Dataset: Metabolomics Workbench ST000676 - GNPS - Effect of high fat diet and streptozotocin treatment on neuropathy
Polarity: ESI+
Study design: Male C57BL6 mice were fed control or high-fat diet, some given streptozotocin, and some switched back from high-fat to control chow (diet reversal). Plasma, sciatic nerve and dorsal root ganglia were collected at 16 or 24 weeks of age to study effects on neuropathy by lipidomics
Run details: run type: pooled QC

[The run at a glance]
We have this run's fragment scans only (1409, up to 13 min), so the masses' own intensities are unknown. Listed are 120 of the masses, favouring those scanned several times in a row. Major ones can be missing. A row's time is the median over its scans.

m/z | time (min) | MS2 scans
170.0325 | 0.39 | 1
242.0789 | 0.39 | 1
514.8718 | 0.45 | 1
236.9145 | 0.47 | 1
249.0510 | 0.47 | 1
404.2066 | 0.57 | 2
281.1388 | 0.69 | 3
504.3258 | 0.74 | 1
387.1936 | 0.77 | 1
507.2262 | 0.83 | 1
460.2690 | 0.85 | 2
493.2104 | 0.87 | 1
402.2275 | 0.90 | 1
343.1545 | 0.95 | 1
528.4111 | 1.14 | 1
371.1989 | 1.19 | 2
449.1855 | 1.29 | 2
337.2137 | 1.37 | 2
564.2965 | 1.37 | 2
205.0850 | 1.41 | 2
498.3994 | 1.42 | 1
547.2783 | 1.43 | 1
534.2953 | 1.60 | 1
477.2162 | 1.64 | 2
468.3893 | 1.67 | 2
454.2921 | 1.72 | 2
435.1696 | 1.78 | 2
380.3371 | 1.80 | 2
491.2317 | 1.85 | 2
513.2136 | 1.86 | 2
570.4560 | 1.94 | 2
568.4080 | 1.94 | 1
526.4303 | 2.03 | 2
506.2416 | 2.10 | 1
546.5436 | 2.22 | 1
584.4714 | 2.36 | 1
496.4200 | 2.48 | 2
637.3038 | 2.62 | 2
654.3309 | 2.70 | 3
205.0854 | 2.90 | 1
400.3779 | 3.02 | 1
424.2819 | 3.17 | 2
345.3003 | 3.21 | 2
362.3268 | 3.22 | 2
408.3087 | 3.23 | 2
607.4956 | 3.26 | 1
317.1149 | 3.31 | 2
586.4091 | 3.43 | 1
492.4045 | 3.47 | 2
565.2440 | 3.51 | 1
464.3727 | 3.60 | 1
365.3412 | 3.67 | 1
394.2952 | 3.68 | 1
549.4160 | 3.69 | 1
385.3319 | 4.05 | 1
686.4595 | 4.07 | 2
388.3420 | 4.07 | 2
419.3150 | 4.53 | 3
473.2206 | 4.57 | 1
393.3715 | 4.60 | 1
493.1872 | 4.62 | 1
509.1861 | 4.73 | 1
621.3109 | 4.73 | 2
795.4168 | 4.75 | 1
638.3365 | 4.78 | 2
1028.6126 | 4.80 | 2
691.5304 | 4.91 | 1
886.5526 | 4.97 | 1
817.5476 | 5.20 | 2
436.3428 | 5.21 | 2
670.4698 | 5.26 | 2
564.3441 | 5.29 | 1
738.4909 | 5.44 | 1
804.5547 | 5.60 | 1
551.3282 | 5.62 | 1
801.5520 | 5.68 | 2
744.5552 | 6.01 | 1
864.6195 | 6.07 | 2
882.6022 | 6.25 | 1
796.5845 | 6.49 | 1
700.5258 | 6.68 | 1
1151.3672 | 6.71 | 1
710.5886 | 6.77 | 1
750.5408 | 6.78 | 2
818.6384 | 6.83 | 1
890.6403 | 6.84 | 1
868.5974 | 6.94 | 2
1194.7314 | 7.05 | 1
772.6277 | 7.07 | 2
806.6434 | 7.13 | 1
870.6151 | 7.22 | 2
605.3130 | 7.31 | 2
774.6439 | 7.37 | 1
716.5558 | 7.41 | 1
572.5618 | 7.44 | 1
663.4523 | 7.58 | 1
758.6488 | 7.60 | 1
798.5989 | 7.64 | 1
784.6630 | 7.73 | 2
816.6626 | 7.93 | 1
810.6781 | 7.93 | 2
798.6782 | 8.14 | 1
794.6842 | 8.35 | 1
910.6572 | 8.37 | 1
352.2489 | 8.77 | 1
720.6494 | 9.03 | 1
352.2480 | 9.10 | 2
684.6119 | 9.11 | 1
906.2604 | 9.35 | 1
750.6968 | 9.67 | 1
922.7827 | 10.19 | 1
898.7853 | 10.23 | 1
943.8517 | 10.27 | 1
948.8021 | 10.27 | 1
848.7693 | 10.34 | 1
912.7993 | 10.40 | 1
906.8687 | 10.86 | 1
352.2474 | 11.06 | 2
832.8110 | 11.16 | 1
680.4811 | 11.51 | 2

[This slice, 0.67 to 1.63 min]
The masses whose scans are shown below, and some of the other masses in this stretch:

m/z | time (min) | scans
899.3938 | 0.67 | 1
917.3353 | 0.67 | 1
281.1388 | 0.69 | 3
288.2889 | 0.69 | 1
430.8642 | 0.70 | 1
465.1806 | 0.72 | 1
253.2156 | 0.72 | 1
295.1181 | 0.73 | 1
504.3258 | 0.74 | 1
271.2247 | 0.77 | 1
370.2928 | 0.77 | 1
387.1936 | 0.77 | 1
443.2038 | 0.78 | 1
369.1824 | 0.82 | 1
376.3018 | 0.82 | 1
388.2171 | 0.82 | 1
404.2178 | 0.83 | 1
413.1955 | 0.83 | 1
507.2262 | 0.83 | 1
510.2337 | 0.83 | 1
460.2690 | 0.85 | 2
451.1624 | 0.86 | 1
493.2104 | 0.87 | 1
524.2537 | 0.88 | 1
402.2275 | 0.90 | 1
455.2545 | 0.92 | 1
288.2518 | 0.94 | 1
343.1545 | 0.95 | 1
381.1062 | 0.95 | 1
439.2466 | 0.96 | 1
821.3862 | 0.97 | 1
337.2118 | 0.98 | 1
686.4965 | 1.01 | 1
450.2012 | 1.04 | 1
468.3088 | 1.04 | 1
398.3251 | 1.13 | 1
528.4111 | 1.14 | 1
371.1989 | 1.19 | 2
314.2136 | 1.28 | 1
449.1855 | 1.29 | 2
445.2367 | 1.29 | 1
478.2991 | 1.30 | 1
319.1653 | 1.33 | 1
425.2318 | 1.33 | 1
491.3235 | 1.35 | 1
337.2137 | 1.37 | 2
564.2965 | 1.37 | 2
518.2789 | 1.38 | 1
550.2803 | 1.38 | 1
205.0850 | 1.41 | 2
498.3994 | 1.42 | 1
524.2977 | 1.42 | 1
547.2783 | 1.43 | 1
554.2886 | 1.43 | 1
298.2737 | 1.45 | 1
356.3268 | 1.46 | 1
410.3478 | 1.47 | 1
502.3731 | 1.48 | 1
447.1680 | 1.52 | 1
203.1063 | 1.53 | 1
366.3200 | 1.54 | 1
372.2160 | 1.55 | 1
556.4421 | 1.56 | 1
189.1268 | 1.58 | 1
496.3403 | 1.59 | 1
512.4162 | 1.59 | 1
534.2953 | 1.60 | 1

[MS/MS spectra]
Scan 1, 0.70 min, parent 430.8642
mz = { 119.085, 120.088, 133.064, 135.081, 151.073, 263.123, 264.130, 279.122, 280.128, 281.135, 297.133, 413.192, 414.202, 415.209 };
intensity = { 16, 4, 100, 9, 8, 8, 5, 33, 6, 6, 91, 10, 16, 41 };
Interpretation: Fragments with one fitting formula: 135.081 C9H11O+, 119.085 C9H11+.

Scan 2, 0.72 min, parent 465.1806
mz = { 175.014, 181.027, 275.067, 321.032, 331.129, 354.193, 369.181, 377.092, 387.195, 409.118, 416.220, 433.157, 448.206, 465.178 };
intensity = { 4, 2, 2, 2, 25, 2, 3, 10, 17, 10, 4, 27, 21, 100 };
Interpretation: Precursor loses CH4O to 433.157, C4H8 to 409.118.

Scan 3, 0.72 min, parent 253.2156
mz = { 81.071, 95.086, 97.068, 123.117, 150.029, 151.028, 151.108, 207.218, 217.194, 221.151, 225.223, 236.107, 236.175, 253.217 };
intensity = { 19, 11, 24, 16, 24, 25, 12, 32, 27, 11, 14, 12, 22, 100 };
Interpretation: Best ion formula, uncertain: C16H29O2+.

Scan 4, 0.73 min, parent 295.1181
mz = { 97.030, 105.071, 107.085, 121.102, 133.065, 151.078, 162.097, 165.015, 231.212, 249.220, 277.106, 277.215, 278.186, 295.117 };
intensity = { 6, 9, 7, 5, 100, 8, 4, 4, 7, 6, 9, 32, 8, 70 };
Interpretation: Best ion formula, uncertain: C15H19O6+. This scan alone may not settle the call. Confidence 0.64.
Peaks: 295.117: C15H19O6+ precursor; 277.106: C15H17O5+ loss of H2O; 133.065: C9H9O+ loss of C6H10O5; 121.102: C9H13+ loss of C6H6O6; 107.085: C8H11+ loss of C7H8O6

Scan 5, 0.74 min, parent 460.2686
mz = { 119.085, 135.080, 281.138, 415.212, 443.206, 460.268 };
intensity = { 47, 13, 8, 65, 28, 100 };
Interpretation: Best ion formula, uncertain: C26H38NO6+. Confidence 0.59.
Peaks: 460.268: C26H38NO6+ precursor; 415.212: C24H31O6+ loss of C2H7N; 281.138: C15H21O5+ loss of C11H17NO; 135.080: C9H11O+; 119.085: C9H11+

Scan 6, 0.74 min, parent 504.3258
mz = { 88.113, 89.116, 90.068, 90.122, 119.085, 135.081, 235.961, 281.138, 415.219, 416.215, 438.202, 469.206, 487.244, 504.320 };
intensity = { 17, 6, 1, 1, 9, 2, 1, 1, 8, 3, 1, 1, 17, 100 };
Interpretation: Fragments with one fitting formula: 135.081 C9H11O+, 119.085 C9H11+, 88.113 C5H14N+.

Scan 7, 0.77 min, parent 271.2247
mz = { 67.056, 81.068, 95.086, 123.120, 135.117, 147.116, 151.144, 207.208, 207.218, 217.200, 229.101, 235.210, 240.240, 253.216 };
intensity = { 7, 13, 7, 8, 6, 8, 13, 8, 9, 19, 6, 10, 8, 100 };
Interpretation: Ranked ion formulas (unconfirmed): C16H31O3+, score 0.73. If C16H31O3+: assigned ions: 253.216 C16H29O2+, 147.116 C11H15+, 135.117 C10H15+, 95.086 C7H11+.

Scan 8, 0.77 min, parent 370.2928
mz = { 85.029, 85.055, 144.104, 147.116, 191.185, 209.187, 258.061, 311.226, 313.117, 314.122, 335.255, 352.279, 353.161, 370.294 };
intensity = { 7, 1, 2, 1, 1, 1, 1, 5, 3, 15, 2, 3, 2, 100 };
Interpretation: Best ion formula, uncertain: C21H40NO4+. This scan alone may not settle the call.

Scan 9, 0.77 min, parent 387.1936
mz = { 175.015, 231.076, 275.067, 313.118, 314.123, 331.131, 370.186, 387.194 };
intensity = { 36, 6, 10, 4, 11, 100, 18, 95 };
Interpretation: Best ion formula, uncertain: C21H27N2O5+. This scan alone may not settle the call. Confidence 0.55.
Peaks: 387.194: C21H27N2O5+ precursor; 370.186: C21H26N2O4+•; 331.131: C17H19N2O5+ loss of C4H8; 275.067: C13H11N2O5+ loss of C8H16; 231.076: C12H11N2O3+ loss of C9H16O2

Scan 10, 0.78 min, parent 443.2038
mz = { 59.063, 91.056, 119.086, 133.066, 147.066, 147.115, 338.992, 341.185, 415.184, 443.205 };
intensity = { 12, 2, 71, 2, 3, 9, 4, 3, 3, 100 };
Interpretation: Best ion formula, uncertain: C25H31O7+. Another ion of the same compound would help confirm this. Confidence 0.55.
Peaks: 443.205: C25H31O7+ precursor; 119.086: C9H11+

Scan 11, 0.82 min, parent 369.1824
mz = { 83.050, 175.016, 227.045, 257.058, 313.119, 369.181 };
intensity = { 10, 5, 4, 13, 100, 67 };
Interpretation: Best ion formula, uncertain: C21H25N2O4+. Confidence 0.73.
Peaks: 369.181: C21H25N2O4+ precursor; 313.119: C17H17N2O4+ loss of C4H8; 227.045: C12H7N2O3+ loss of C9H18O

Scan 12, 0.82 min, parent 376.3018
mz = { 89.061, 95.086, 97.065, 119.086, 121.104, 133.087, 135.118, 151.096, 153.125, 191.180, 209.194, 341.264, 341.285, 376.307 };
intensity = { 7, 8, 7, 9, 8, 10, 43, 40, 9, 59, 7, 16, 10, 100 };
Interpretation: Best ion formula, uncertain: C20H42NO5+. Confidence 0.75.
Peaks: 376.307: C20H42NO5+ precursor; 191.180: C14H23+; 151.096: C6H15O4+; 135.118: C10H15+; 119.086: C9H11+; 97.065: C6H9O+; 95.086: C7H11+

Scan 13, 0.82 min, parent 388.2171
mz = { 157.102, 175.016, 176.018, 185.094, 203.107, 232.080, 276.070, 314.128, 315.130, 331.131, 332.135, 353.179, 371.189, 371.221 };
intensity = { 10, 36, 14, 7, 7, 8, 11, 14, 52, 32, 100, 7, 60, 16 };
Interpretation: Precursor loses NH3 to 371.189. Fragments with one fitting formula: 157.102 C12H13+.

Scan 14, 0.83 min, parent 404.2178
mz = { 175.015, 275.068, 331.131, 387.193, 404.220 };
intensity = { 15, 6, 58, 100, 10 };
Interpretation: Likely metal adduct ion. Confidence 0.57.

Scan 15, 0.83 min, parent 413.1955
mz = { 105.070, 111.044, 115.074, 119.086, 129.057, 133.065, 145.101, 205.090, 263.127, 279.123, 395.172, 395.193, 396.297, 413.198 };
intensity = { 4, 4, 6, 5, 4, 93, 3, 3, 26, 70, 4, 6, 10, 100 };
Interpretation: C24H29O6+; most likely C24H28O6 as [M+H]+. No structure assigned. Confidence 0.88.
Peaks: 413.198: C24H29O6+ precursor; 279.123: C15H19O5+ loss of C9H10O; 263.127: C15H19O4+ loss of C9H10O2; 133.065: C9H9O+; 119.086: C9H11+; 111.044: C6H7O2+

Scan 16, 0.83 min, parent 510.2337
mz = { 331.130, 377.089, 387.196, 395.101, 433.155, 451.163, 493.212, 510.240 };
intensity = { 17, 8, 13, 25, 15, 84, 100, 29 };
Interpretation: Best ion formula, uncertain: C22H42NO8P2+. This scan alone may not settle the call. Confidence 0.61.
Peaks: 510.240: C22H42NO8P2+ precursor; 493.212: C22H39O8P2+ loss of NH3; 451.163: C19H33O8P2+ loss of C3H9N; 433.155: C19H31O7P2+; 395.101: C15H25O8P2+ loss of C7H17N

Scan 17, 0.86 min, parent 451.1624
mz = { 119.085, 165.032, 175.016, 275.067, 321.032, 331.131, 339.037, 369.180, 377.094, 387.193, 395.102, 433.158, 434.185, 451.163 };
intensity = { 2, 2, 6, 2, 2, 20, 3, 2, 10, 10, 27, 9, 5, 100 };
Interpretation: Precursor loses C4H8 to 395.102. Fragments with one fitting formula: 119.085 C9H11+.

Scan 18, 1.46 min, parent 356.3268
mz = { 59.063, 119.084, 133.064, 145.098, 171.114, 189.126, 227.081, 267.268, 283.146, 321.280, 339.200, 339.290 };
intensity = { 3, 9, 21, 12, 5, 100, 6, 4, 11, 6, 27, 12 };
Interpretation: Ranked ion formulas (unconfirmed): C20H42N3O2+, score 0.26.

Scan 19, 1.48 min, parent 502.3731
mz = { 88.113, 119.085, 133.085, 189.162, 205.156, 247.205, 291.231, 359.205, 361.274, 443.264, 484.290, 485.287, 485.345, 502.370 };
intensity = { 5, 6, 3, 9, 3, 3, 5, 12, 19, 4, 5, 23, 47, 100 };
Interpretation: Tentatively CCCCCCCCCc1ccc(OCCOCCOCCOCCOCCOCCO)cc1 or a related isomer (C27H48O7, [M+NH4]+). Confidence 0.51.
Chance of each structure for C27H48O7 [M+NH4]+: CCCCCCCCCc1ccc(OCCOCCOCCOCCOCCOCCO)cc1 (0.37); CCCCCCC(C)(C)c1ccc(OCCOCCOCCOCCOCCOCCO)cc1 (0.05); CCC(C)CCC(CC)c1ccc(OCCOCCOCCOCCOCCOCCO)cc1 (0.04); CCCCCC(C)(CC)c1ccc(OCCOCCOCCOCCOCCOCCO)cc1 (0.03); something else (0.51)
Peaks: 502.370: C27H52NO7+ precursor; 485.345: C27H49O7+ loss of NH3; 359.205: C18H31O7+ loss of C9H21N; 247.205: C17H27O+; 189.162: C14H21+; 119.085: C9H11+

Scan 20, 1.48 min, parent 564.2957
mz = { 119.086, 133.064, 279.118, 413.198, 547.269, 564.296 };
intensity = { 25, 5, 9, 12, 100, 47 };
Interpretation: Best ion formula, uncertain: C33H42NO7+. Confidence 0.57.
Peaks: 564.296: C33H42NO7+ precursor; 547.269: C33H39O7+ loss of NH3; 279.118: C22H15+; 133.064: C9H9O+; 119.086: C9H11+

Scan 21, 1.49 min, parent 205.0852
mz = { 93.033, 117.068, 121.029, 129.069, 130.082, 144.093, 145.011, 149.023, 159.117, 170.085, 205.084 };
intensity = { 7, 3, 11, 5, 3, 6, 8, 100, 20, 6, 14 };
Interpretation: Tentatively Monobutyl phthalate, CCCCOC(=O)c1ccccc1C(=O)O (C12H14O4, [M+H-H2O]+). Confidence 0.53. Likely class: Benzene and substituted derivatives. This scan alone may not settle the call.
Chance of each structure for C12H14O4 [M+H-H2O]+: Monobutyl phthalate, CCCCOC(=O)c1ccccc1C(=O)O (0.53); something else (0.47)
Peaks: 205.084: C12H13O3+ precursor; 149.023: C8H5O3+ loss of C4H8; 129.069: C10H9+ loss of C2H4O3; 121.029: C7H5O2+ loss of C5H8O; 93.033: C6H5O+ loss of C6H8O2

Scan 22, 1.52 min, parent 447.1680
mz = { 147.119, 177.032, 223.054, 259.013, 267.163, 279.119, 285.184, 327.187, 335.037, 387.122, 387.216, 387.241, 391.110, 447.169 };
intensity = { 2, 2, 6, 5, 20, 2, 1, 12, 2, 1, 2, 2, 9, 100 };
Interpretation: Ranked ion formulas (unconfirmed): C21H27N4O5S+, score 0.10.

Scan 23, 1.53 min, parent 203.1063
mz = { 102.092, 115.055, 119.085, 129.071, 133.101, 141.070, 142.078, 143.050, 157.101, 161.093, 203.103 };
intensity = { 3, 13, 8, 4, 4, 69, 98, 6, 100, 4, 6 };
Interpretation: Composition C13H15O2+; not identified further. Confidence 0.99.
Peaks: 157.101: C12H13+ loss of CH2O2; 143.050: C10H7O+ loss of C3H8O; 142.078: C11H10+•; 141.070: C11H9+ loss of C2H6O2; 119.085: C9H11+ loss of C4H4O2; 115.055: C9H7+ loss of C4H8O2

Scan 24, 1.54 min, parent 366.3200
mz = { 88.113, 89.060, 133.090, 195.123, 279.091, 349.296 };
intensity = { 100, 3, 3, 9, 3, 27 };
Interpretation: Best ion formula, uncertain: C19H44NO5+. Confidence 0.55.
Peaks: 349.296: C19H41O5+ loss of NH3; 195.123: C8H19O5+ loss of C11H25N

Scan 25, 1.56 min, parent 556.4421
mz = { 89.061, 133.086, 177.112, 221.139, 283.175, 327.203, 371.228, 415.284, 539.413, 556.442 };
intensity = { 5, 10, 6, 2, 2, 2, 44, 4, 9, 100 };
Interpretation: [M+NH4]+ of C28H58O9; probably Octaethylene glycol monododecyl ether, CCCCCCCCCCCCOCCOCCOCCOCCOCCOCCOCCOCCO or a near isomer. Confidence 0.71. Likely class: Organooxygen compounds.
Peaks: 556.442: C28H62NO9+ precursor; 539.413: C28H59O9+ loss of NH3; 371.228: C16H35O9+ loss of C12H27N; 327.203: C14H31O8+; 221.139: C10H21O5+; 177.112: C8H17O4+; 133.086: C6H13O3+; 89.061: C4H9O2+

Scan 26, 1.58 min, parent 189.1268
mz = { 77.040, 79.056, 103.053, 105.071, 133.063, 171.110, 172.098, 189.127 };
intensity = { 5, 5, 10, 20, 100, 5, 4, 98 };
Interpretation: Best ion formula, uncertain: C13H17O+. Another ion of the same compound would help confirm this.

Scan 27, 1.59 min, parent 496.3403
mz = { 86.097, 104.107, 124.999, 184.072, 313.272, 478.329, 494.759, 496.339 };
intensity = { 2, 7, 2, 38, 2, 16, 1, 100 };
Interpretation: LPC 16:0, C24H50NO7P, [M+H]+; lysophosphatidylcholine by its class-specific fragments.
Peaks: 496.339: C24H51NO7P+ precursor; 478.329: C24H49NO6P+ loss of H2O; 313.272: C19H37O3+ loss of C5H14NO4P; 184.072: C5H15NO4P+; 124.999: C2H6O4P+; 104.107: C5H14NO+; 86.097: C5H12N+

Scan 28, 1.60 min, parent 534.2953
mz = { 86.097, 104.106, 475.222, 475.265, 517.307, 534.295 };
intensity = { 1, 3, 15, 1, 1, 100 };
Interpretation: Appears at about the same time as scan 27, and the two masses fit one molecule, C24H50NO7P, as [M+H]+ there and [M+K]+ here. So this ion is probably C24H50KNO7P+.
Peaks: 534.295: C24H50KNO7P+ precursor; 475.222: C21H41KO7P+ loss of C3H9N; 104.106: C5H14NO+; 86.097: C5H12N+

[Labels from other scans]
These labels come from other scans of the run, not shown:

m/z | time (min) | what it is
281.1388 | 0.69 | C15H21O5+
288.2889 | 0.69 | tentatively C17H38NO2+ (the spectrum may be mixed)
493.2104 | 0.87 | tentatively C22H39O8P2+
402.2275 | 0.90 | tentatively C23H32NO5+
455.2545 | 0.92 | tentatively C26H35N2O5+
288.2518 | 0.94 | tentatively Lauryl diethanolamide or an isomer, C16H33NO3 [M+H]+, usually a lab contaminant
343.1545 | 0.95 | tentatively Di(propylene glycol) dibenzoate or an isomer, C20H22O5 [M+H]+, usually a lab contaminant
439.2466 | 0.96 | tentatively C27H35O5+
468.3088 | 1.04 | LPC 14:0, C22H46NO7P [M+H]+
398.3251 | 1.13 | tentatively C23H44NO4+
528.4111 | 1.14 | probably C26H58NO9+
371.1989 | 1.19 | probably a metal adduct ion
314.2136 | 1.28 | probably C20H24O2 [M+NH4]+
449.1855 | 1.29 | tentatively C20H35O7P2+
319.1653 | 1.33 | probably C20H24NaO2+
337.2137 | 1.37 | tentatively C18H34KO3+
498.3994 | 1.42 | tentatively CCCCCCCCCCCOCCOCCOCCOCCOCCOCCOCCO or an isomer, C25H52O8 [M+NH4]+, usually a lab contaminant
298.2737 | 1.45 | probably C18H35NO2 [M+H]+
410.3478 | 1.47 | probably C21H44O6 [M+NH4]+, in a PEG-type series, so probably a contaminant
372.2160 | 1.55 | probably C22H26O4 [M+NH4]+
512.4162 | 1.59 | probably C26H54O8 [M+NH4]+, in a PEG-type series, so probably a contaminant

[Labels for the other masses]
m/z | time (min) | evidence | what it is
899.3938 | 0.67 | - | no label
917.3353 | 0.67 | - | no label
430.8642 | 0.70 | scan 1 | no label
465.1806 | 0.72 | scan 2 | no label
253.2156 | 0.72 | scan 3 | tentatively C16H29O2+
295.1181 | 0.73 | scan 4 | tentatively C15H19O6+
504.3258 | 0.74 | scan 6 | no label
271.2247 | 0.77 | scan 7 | no label
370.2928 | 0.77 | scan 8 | tentatively C21H40NO4+
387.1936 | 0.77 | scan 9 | tentatively C21H27N2O5+
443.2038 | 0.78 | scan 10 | tentatively C25H31O7+
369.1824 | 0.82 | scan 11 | tentatively C21H25N2O4+
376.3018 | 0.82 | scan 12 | tentatively C20H42NO5+
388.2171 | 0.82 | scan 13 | no label
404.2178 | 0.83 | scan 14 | probably a metal adduct ion
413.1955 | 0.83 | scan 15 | probably C24H28O6 [M+H]+
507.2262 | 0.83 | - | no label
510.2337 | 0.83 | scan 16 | tentatively C22H42NO8P2+
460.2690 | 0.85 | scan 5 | tentatively C26H38NO6+
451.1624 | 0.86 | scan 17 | no label
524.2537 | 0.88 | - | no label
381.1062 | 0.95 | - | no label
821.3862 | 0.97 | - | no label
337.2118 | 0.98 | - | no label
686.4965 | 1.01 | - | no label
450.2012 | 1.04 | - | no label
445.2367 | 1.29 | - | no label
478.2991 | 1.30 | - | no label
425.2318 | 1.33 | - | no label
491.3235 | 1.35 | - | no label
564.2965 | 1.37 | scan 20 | tentatively C33H42NO7+
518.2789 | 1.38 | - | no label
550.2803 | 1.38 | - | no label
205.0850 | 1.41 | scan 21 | tentatively Monobutyl phthalate, C12H14O4 [M+H-H2O]+, usually a lab contaminant
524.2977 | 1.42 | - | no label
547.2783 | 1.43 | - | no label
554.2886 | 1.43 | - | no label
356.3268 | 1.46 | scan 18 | no label
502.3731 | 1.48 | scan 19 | tentatively CCCCCCCCCc1ccc(OCCOCCOCCOCCOCCOCCO)cc1 or an isomer, C27H48O7 [M+NH4]+, usually a lab contaminant
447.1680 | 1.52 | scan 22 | no label
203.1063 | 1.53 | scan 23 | C13H15O2+
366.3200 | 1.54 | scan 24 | tentatively C19H44NO5+, in a PEG-type series, so probably a contaminant
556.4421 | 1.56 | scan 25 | likely Octaethylene glycol monododecyl ether or an isomer, C28H58O9 [M+NH4]+, usually a lab contaminant
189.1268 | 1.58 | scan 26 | tentatively C13H17O+
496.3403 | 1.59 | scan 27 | LPC 16:0, C24H50NO7P [M+H]+
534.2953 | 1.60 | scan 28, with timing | probably [M+K]+ of the molecule that gives 496.3403 (LPC 16:0)

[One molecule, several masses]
- At 1.59 min, 2 masses probably come from one molecule, LPC 16:0 (C24H50NO7P): 496.3403 [M+H]+ and 534.2953 [M+K]+.